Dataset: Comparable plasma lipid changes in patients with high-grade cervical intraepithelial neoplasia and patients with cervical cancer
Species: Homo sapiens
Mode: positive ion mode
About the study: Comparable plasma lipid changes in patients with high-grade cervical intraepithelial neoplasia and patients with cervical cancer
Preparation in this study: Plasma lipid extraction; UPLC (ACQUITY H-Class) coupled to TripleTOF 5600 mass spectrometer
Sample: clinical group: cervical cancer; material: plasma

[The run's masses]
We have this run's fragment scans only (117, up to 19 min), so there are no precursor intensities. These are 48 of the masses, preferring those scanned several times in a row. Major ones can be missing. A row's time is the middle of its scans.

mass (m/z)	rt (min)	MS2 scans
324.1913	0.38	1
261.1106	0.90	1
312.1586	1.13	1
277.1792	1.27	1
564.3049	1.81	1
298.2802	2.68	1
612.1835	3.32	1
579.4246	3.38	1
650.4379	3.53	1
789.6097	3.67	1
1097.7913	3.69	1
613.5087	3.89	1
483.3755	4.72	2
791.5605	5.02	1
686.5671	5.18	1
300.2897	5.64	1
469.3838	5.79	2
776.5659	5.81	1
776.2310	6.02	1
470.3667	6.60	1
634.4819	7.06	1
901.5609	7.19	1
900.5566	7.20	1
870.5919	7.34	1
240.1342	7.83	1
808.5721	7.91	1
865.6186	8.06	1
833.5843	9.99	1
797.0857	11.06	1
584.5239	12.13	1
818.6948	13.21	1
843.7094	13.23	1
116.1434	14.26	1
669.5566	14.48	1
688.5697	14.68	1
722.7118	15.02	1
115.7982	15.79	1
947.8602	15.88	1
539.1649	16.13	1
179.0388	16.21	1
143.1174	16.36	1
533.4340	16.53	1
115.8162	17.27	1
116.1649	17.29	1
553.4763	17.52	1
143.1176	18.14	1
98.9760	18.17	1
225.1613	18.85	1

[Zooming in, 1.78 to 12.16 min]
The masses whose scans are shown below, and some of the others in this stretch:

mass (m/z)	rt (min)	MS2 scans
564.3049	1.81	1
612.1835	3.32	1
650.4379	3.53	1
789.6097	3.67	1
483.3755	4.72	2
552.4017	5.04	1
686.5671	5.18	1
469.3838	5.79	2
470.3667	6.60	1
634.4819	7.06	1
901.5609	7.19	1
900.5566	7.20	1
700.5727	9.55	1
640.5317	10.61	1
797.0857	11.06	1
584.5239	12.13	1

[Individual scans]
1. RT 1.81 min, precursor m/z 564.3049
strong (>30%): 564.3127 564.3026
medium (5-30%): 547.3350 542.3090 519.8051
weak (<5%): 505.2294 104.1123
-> Best ion formula, uncertain: C28H48NNaO7P+. This ion alone may not settle the call.

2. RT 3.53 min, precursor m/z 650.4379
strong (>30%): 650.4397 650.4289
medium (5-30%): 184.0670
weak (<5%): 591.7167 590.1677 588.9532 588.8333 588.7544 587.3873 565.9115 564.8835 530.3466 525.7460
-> Best ion formula, uncertain: C33H65NO9P+.

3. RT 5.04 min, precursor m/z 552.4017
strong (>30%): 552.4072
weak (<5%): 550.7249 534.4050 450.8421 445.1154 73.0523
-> The ion is C28H59NO7P+. A better scan would help confirm this.

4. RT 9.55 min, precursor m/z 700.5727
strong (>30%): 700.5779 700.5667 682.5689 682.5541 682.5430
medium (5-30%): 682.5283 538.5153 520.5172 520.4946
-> Best ion formula, uncertain: C40H78NO8+. A better scan would help confirm this.

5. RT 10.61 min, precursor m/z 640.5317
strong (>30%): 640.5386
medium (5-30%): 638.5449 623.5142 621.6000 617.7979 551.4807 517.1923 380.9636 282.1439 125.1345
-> Likely inorganic or metal-containing ion.

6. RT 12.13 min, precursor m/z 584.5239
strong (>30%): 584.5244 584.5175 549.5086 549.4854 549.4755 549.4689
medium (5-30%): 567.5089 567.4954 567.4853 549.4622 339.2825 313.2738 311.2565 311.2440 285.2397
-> Best ion formula, uncertain: C35H70NO5+. A better scan would help confirm this.

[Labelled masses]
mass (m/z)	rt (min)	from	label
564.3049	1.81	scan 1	tentatively C28H48NNaO7P+
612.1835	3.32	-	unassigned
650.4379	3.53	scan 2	tentatively C33H65NO9P+
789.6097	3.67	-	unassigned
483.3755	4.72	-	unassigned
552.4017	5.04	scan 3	probably C28H59NO7P+
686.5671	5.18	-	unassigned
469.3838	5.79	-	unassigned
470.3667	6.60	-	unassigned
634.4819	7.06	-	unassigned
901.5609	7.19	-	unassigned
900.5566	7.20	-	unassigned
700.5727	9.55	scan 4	tentatively C40H78NO8+
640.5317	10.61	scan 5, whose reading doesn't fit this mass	unassigned
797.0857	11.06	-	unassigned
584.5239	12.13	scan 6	tentatively C35H70NO5+